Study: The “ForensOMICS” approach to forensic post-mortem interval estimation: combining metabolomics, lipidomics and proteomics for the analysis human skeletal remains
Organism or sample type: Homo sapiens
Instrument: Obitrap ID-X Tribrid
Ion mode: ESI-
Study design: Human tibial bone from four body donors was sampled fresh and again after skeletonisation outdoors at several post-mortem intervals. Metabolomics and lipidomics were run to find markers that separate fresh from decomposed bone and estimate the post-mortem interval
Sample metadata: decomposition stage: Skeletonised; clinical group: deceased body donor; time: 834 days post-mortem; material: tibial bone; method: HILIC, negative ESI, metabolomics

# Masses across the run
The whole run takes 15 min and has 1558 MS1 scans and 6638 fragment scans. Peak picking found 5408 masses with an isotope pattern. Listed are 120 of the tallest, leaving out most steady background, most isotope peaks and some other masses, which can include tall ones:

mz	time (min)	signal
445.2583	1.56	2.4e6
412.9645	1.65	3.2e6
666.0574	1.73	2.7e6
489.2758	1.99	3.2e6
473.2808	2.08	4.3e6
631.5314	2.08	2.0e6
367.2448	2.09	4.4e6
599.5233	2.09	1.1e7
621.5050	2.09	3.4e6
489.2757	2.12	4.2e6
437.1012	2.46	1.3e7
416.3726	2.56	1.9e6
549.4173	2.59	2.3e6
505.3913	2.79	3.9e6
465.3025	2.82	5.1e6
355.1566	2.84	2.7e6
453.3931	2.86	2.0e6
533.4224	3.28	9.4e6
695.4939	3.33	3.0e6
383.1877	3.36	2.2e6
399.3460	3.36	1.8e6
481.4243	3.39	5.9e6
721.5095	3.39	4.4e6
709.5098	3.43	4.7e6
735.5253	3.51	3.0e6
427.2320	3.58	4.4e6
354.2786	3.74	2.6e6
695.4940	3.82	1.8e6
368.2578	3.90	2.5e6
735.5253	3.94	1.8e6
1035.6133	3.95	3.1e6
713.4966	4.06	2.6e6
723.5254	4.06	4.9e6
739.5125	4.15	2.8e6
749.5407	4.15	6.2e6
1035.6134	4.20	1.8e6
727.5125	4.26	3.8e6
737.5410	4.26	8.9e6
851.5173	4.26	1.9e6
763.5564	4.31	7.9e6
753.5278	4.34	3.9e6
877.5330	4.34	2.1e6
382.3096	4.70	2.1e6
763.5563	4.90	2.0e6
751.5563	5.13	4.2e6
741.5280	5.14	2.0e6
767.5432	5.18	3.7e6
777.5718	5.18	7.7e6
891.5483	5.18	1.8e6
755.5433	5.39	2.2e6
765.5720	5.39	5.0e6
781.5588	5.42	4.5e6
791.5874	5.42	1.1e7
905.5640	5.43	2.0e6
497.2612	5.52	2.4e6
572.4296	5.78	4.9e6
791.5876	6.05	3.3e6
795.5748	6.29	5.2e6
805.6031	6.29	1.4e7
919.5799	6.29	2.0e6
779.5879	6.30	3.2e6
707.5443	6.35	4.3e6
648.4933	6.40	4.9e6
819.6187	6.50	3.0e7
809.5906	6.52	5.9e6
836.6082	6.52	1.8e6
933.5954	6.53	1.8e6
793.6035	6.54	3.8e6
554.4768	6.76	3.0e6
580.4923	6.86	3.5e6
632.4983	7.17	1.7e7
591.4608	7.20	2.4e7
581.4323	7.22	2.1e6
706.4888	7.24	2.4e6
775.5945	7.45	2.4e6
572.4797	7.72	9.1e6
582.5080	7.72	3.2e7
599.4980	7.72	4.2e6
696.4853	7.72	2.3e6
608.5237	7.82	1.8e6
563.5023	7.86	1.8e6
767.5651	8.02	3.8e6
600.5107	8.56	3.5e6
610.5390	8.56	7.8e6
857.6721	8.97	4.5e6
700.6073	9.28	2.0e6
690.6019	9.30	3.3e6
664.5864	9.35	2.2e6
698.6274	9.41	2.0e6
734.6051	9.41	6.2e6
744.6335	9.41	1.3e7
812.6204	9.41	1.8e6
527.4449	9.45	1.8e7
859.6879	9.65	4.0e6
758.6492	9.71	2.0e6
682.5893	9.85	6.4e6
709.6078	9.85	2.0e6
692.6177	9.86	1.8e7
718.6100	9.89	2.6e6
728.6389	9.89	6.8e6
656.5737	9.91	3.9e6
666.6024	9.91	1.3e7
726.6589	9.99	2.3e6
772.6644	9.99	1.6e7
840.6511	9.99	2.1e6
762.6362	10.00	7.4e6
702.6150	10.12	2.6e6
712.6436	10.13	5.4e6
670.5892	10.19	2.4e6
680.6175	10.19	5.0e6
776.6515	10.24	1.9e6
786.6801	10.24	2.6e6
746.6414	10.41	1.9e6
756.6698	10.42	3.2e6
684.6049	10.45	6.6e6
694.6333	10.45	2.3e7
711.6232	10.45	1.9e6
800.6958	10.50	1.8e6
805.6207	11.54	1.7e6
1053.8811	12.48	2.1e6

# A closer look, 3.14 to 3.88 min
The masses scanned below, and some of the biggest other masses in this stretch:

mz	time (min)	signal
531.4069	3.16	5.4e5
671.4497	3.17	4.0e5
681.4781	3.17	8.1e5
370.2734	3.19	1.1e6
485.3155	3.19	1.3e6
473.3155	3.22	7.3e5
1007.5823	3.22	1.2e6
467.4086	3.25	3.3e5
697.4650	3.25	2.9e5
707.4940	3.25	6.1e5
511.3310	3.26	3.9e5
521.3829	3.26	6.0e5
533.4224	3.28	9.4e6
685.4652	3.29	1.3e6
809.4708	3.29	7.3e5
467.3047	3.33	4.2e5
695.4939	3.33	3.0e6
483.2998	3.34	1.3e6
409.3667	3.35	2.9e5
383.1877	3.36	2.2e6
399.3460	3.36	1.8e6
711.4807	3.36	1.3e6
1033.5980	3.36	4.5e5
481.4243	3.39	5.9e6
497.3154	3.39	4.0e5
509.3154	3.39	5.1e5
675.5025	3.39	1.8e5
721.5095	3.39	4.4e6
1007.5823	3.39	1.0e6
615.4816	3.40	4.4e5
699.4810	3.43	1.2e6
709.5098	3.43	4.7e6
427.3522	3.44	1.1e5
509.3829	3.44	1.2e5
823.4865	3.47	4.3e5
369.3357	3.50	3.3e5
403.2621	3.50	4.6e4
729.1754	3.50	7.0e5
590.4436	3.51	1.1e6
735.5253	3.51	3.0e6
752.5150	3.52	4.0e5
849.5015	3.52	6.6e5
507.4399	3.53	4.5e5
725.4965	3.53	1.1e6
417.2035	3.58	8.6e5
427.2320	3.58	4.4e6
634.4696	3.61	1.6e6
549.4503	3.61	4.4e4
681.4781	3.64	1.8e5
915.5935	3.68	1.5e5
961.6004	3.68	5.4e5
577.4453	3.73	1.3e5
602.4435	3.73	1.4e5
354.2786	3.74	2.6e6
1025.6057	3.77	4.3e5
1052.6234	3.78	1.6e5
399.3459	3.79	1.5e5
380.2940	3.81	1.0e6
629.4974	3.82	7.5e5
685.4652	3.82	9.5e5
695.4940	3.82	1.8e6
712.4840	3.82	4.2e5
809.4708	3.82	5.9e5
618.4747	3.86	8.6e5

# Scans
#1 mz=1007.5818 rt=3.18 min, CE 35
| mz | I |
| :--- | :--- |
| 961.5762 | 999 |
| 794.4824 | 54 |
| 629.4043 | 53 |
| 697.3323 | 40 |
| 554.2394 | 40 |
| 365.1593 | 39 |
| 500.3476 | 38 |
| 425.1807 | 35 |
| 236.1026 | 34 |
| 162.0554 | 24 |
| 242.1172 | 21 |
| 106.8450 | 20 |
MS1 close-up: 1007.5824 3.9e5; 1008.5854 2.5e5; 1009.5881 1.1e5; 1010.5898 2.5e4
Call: Best ion formula, uncertain: C57H79N6O10-.
Assigned peaks: 961.5762 C56H77N6O8- (loss of CH2O2)

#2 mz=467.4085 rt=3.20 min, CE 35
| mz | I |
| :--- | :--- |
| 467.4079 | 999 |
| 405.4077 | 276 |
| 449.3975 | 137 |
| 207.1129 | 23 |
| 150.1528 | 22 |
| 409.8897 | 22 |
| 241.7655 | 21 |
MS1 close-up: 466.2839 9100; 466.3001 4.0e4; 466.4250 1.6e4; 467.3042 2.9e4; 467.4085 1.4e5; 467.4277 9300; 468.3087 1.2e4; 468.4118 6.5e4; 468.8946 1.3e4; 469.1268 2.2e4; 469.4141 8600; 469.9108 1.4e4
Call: Best ion formula, uncertain: C29H55O4-.
Assigned peaks: 467.4079 C29H55O4- (precursor); 449.3975 C29H53O3- (loss of H2O); 405.4077 C28H53O- (loss of CH2O3)
Possible structures for C29H56O4 [M-H]- (probability): 2,2,3,3-tetramethylpentacosanedioic acid, CC(C)(CCCCCCCCCCCCCCCCCCCCCC(=O)O)C(C)(C)C(=O)O, p=0.08; nonacosanedioic acid, O=C(O)CCCCCCCCCCCCCCCCCCCCCCCCCCCC(=O)O, p=0.04; other, p=0.88

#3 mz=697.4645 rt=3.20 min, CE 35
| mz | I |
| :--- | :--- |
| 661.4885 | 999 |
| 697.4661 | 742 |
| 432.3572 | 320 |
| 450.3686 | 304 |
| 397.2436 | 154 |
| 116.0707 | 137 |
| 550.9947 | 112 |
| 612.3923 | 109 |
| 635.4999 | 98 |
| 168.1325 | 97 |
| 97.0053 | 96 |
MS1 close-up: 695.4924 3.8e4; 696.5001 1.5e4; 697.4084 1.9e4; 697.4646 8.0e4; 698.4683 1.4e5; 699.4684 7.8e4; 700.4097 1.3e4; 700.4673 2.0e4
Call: Precursor loses HCl to 661.4885.

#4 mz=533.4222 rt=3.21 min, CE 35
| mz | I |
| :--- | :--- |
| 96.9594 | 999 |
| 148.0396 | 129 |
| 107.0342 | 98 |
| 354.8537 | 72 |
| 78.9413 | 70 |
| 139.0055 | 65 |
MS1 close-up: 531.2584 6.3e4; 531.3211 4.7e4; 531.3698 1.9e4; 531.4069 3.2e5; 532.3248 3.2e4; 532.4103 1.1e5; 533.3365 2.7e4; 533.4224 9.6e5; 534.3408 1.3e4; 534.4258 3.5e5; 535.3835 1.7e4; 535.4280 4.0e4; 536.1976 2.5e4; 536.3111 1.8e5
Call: Formula candidates: C30H61O5S-, score 0.19.

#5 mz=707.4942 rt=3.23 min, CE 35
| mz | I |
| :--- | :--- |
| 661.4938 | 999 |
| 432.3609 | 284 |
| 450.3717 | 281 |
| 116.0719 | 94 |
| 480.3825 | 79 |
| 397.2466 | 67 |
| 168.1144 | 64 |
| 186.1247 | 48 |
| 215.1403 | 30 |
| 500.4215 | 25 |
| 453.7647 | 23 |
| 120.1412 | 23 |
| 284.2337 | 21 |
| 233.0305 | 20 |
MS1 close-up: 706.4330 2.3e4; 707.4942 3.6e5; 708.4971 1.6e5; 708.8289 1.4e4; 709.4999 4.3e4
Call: Formula candidates: C38H67N4O8-, score 0.11.

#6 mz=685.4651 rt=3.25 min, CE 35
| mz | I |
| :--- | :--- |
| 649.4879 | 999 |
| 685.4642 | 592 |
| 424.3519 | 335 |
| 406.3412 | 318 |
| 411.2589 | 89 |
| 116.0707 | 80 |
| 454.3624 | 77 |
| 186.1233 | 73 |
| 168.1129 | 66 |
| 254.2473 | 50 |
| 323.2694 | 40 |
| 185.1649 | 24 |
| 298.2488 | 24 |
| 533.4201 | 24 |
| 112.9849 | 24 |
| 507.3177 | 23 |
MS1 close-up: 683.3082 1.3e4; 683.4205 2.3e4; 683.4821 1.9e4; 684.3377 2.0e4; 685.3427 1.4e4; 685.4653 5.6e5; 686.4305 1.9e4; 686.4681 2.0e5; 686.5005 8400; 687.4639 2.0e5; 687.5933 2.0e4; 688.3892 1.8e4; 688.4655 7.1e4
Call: Precursor loses HCl to 649.4879.

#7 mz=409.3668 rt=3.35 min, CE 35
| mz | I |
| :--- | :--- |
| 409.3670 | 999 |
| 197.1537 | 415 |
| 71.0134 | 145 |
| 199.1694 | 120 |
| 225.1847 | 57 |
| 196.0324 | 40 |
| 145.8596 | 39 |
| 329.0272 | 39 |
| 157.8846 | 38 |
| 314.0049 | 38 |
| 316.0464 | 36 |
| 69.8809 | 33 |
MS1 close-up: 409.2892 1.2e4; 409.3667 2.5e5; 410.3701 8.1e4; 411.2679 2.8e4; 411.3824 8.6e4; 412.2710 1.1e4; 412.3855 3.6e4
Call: Formula candidates: C26H49O3-, score 0.77. The first would be C26H50O3 as [M-H]-. Under C26H49O3-: fragments: 225.1847 C14H25O2-, 199.1694 C12H23O2-, 197.1537 C12H21O2-, 71.0134 C3H3O2-.

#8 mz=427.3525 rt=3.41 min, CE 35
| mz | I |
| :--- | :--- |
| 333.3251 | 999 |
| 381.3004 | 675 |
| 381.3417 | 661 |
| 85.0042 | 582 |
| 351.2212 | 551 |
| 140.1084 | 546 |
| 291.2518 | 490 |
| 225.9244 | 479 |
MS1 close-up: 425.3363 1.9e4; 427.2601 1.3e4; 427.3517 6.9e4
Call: Best ion formula, uncertain: C24H47N2O4-. This scan alone may not settle the call.
Assigned peaks: 381.3004 C23H41O4- (loss of CH6N2); 333.3251 C22H41N2- (loss of C2H6O4); 291.2518 C16H35O4- (loss of C8H12N2); 140.1084 C8H14NO-; 85.0042 C2HN2O2-

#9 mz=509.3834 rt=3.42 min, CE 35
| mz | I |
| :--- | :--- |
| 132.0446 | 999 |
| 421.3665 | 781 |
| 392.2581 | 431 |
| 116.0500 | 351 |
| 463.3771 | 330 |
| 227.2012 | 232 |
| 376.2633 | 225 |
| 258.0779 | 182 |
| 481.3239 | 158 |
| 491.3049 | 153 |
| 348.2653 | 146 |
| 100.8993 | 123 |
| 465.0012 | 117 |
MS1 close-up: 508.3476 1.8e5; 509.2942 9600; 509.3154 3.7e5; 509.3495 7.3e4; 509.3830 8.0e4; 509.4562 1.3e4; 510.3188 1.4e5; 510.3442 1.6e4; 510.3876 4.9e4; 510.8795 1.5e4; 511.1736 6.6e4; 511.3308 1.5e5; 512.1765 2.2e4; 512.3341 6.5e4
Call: Composition C30H53O6-; not identified further. This scan alone may not settle the call. The spectrum may be mixed.
Assigned peaks: 463.3771 C29H51O4- (loss of CH2O2); 421.3665 C27H49O3- (loss of C3H4O3); 227.2012 C14H27O2-

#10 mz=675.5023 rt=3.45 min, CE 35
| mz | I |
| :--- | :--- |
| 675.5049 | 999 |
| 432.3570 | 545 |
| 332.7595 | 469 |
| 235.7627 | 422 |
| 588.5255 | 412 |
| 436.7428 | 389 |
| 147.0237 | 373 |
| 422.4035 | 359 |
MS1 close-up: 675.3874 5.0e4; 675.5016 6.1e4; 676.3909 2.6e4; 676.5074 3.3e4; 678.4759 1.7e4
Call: Best ion formula, uncertain: C38H67N4O6-. Another ion of the same compound would help confirm this.

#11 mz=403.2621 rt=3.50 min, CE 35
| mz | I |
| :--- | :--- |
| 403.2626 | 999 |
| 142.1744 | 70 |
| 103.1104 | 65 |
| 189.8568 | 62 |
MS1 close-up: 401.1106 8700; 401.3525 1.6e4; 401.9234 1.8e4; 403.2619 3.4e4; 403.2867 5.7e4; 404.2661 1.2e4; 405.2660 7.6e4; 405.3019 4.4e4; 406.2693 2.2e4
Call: Composition C28H35O2-; not identified further. This scan alone may not settle the call. The spectrum may be mixed.

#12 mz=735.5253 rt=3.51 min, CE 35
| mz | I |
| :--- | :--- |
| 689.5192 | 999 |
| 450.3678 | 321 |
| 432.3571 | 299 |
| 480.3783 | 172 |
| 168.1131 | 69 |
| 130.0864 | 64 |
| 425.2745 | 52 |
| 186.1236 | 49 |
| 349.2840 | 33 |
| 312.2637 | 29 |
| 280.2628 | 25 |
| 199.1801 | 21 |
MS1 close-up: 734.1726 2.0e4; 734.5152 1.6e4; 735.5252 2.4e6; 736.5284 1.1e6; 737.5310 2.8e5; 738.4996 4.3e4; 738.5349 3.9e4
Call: Best ion formula, uncertain: C40H71N4O8-.
Assigned peaks: 689.5192 C39H69N4O6- (loss of CH2O2); 450.3678 C26H48N3O3-; 432.3571 C26H46N3O2-; 425.2745 C21H37N4O5-; 186.1236 C8H16N3O2-; 168.1131 C8H14N3O-; 130.0864 C6H12NO2-

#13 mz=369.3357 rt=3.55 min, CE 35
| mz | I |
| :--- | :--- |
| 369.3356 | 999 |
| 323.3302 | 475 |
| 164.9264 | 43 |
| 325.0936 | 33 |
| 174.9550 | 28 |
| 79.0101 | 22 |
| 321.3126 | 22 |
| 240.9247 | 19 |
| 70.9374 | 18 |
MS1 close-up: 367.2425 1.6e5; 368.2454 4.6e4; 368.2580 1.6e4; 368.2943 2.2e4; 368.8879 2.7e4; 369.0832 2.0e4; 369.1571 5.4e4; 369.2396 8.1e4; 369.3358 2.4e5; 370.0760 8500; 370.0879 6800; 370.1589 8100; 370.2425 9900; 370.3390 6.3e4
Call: Composition C23H45O3-; not identified further. Likely class: Fatty Acyls. This scan alone may not settle the call.
Assigned peaks: 369.3356 C23H45O3- (precursor); 323.3302 C22H43O- (loss of CH2O2); 321.3126 C22H41O- (loss of CH4O2)

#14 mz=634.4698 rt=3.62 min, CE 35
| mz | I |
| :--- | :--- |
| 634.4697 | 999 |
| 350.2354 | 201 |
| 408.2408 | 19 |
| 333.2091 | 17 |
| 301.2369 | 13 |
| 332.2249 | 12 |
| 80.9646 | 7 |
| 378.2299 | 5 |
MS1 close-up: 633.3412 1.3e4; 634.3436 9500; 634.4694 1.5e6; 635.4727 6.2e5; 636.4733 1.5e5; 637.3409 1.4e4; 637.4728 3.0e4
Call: Best ion formula, uncertain: C34H68NO7S-. Likely class: Fatty Acyls.
Assigned peaks: 634.4697 C34H68NO7S- (precursor); 408.2408 C19H38NO6S-; 350.2354 C17H36NO4S-; 301.2369 C17H33O4-

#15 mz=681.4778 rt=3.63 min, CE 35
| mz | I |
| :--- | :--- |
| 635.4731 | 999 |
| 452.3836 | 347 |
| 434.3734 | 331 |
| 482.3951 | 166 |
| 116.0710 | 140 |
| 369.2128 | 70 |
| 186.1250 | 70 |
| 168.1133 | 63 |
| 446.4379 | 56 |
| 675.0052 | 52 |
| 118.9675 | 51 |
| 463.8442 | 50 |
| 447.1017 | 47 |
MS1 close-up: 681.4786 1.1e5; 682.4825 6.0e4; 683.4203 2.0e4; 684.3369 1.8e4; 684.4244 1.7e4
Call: Precursor loses CH2O2 to 635.4731.

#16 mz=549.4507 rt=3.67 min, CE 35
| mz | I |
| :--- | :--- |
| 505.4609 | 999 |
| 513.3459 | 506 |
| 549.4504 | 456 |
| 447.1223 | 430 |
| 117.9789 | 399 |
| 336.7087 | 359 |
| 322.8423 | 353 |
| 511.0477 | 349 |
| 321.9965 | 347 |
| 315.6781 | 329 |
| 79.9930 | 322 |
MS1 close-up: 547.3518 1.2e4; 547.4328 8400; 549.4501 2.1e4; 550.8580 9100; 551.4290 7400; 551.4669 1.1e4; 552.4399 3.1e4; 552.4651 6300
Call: Best ion formula, uncertain: C34H61O5-. This scan alone may not settle the call. Some main peaks are unassigned, so the spectrum may be mixed.

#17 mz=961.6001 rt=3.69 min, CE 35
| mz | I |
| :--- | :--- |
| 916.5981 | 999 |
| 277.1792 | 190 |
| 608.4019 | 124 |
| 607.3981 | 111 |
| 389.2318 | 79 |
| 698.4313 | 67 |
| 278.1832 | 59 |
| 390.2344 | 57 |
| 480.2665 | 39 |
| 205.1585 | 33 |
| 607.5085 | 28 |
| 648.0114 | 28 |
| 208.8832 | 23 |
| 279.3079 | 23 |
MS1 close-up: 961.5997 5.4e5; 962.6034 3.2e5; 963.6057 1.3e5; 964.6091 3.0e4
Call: Best ion formula, uncertain: C57H85O12-.
Assigned peaks: 389.2318 C23H33O5-; 277.1792 C17H25O3-

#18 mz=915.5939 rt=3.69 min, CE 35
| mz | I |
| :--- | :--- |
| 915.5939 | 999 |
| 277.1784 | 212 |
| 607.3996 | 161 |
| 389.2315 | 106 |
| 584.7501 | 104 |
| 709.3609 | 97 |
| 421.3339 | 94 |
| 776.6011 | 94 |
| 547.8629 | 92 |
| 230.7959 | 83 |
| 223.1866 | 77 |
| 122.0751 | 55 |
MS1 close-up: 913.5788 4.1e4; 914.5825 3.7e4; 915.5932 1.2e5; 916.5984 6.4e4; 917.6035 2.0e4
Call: [M-H]- of C56H84O10; best candidate, uncertain: CC(C)(C)c1cc(CCC(=O)OCC(CO)(COC(=O)CCc2cc(C(C)(C)C)c(O)c(C(C)(C)C)c2)COC(=O)CCc2cc(C(C)(C)C)c(O)c(C(C)(C)C)c2)cc(C(C)(C)C)c1O. Another ion of the same compound would help confirm this.
Assigned peaks: 915.5939 C56H83O10- (precursor); 607.3996 C38H55O6-; 421.3339 C26H45O4-; 389.2315 C23H33O5-; 277.1784 C17H25O3-

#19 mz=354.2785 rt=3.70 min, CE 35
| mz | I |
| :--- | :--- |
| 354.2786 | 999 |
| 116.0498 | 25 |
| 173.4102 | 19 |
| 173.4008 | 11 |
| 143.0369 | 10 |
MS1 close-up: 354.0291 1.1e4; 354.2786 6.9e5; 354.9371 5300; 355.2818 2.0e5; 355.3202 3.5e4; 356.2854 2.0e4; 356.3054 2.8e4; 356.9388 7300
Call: C24H36NO-; most likely C24H37NO as [M-H]-. No structure assigned.
Assigned peaks: 354.2786 C24H36NO- (precursor); 116.0498 C8H6N-

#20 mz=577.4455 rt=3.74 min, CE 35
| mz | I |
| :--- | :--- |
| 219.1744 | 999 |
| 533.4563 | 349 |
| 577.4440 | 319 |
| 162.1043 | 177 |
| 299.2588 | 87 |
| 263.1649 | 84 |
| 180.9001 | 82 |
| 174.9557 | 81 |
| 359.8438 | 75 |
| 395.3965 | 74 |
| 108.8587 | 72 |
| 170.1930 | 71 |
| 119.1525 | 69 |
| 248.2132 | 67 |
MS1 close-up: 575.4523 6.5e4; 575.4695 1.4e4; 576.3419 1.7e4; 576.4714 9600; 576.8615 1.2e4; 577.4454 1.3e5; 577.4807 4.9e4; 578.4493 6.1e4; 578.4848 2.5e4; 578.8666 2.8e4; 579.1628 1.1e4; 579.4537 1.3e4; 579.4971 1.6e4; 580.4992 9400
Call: Best ion formula, uncertain: C35H61O6-.
Assigned peaks: 577.4440 C35H61O6- (precursor); 533.4563 C34H61O4- (loss of CO2); 299.2588 C18H35O3-; 263.1649 C16H23O3-; 219.1744 C15H23O-

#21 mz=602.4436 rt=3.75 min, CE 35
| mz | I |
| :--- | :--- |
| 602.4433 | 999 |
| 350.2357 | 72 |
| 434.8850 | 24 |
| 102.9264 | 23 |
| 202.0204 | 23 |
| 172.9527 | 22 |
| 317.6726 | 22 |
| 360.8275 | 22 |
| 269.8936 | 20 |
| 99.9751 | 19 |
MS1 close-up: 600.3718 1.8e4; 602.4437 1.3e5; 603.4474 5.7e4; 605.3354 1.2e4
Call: Best ion formula, uncertain: C33H64NO6S-. This scan alone may not settle the call.

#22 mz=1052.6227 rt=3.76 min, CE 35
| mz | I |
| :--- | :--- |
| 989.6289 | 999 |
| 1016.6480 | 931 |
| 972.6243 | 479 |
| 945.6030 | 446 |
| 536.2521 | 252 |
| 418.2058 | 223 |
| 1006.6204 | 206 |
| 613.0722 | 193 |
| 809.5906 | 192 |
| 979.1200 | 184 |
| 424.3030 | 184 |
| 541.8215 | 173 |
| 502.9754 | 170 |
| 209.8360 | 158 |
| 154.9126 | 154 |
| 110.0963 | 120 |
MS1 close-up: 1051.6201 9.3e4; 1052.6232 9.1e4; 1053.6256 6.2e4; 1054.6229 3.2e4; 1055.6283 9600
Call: Precursor loses HCl to 1016.6480, CH2O2 to 1006.6204.

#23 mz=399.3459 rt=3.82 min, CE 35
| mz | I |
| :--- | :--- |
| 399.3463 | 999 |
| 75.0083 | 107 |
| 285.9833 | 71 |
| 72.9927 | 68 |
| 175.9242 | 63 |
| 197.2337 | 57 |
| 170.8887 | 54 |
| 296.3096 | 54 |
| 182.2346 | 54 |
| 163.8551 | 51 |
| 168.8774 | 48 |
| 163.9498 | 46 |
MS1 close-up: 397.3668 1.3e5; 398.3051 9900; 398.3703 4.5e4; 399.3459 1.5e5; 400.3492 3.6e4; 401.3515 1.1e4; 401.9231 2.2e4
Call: Composition C24H47O4-; not identified further. This scan alone may not settle the call.

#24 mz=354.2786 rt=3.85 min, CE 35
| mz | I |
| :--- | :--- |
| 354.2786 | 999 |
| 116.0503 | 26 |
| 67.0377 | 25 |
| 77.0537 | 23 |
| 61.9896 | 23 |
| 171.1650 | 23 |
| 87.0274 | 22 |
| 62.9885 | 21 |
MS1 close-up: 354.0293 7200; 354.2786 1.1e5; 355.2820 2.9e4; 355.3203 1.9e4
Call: Composition C24H36NO-; not identified further. This scan alone may not settle the call.

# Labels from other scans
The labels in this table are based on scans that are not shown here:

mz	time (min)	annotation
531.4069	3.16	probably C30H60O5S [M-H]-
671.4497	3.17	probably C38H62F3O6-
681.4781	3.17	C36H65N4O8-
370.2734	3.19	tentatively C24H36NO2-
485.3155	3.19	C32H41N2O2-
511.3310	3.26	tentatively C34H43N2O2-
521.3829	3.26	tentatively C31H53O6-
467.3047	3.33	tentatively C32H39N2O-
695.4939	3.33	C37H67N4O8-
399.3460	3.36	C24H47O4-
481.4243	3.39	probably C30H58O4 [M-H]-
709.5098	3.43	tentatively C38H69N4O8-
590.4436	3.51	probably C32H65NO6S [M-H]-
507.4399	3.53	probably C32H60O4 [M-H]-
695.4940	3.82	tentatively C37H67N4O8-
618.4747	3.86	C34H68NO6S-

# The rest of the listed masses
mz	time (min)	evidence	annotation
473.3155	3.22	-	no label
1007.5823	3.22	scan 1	tentatively C57H79N6O10-
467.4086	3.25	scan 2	tentatively C29H55O4-
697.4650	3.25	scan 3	no label
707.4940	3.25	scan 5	no label
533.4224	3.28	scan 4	no label
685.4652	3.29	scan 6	no label
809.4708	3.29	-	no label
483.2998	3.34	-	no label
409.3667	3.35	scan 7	no label
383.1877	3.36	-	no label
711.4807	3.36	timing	probably [M+Cl]- of the molecule that gives 675.5025 (tentatively C38H68N4O6)
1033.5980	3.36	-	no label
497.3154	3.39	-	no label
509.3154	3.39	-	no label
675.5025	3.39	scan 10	tentatively C38H67N4O6-, which with 721.5095 and 711.4807 fits [M-H]- of C38H68N4O6
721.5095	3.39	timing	probably [M+HCOO]- of the molecule that gives 675.5025 (tentatively C38H68N4O6)
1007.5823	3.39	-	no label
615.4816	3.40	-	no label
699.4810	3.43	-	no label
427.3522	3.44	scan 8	tentatively C24H47N2O4-
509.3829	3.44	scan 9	probably C30H53O6- (the spectrum may be mixed)
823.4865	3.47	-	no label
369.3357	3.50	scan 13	probably C23H45O3-
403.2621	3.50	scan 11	probably C28H35O2- (the spectrum may be mixed)
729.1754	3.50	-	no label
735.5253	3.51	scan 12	tentatively C40H71N4O8-, which with 725.4965 and 752.5150 fits [M+HCOO]- of C39H70N4O6
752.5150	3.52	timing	probably [M+NO3]- of the molecule that gives 735.5253 (tentatively C39H70N4O6)
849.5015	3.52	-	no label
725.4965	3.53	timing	probably [M+Cl]- of the molecule that gives 735.5253 (tentatively C39H70N4O6)
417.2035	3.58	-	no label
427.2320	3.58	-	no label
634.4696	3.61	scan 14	tentatively C34H68NO7S-
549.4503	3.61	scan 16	tentatively C34H61O5- (the spectrum may be mixed)
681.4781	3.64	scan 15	no label
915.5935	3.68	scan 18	tentatively CC(C)(C)c1cc(CCC(=O)OCC(CO)(COC(=O)CCc2cc(C(C)(C)C)c(O)c(C(C)(C)C)c2)COC(=O)CCc2cc(C(C)(C)C)c(O)c(C(C)(C)C)c2)cc(C(C)(C)C)c1O, C56H84O10 [M-H]-, usually a lab contaminant
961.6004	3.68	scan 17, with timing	probably [M+HCOO]- of the molecule that gives 915.5935 (C56H84O10), usually a lab contaminant
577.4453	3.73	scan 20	tentatively C35H61O6-
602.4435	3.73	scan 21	tentatively C33H64NO6S-
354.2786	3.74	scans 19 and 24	probably C24H37NO [M-H]-
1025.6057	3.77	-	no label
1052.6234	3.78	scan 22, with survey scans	probably an isotope peak of 1051.6188
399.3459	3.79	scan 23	probably C24H47O4-
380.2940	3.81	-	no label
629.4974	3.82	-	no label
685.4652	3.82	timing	probably [M+Cl]- of the molecule that gives 695.4940 (tentatively C36H66N4O6)
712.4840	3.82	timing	probably [M+NO3]- of the molecule that gives 695.4940 (tentatively C36H66N4O6)
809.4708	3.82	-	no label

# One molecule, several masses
- At 3.39 min, 3 masses probably come from one molecule, C38H68N4O6: 675.5025 [M-H]-, 721.5095 [M+HCOO]- and 711.4807 [M+Cl]-.
- At 3.51 min, 3 masses probably come from one molecule, C39H70N4O6: 735.5253 [M+HCOO]-, 725.4965 [M+Cl]- and 752.5150 [M+NO3]-.
- At 3.68 min, 2 masses probably come from one molecule, tentatively CC(C)(C)c1cc(CCC(=O)OCC(CO)(COC(=O)CCc2cc(C(C)(C)C)c(O)c(C(C)(C)C)c2)COC(=O)CCc2cc(C(C)(C)C)c(O)c(C(C)(C)C)c2)cc(C(C)(C)C)c1O (C56H84O10), usually a lab contaminant: 915.5935 [M-H]- and 961.6004 [M+HCOO]-.
- At 3.82 min, 3 masses probably come from one molecule, C36H66N4O6: 695.4940 [M+HCOO]-, 685.4652 [M+Cl]- and 712.4840 [M+NO3]-.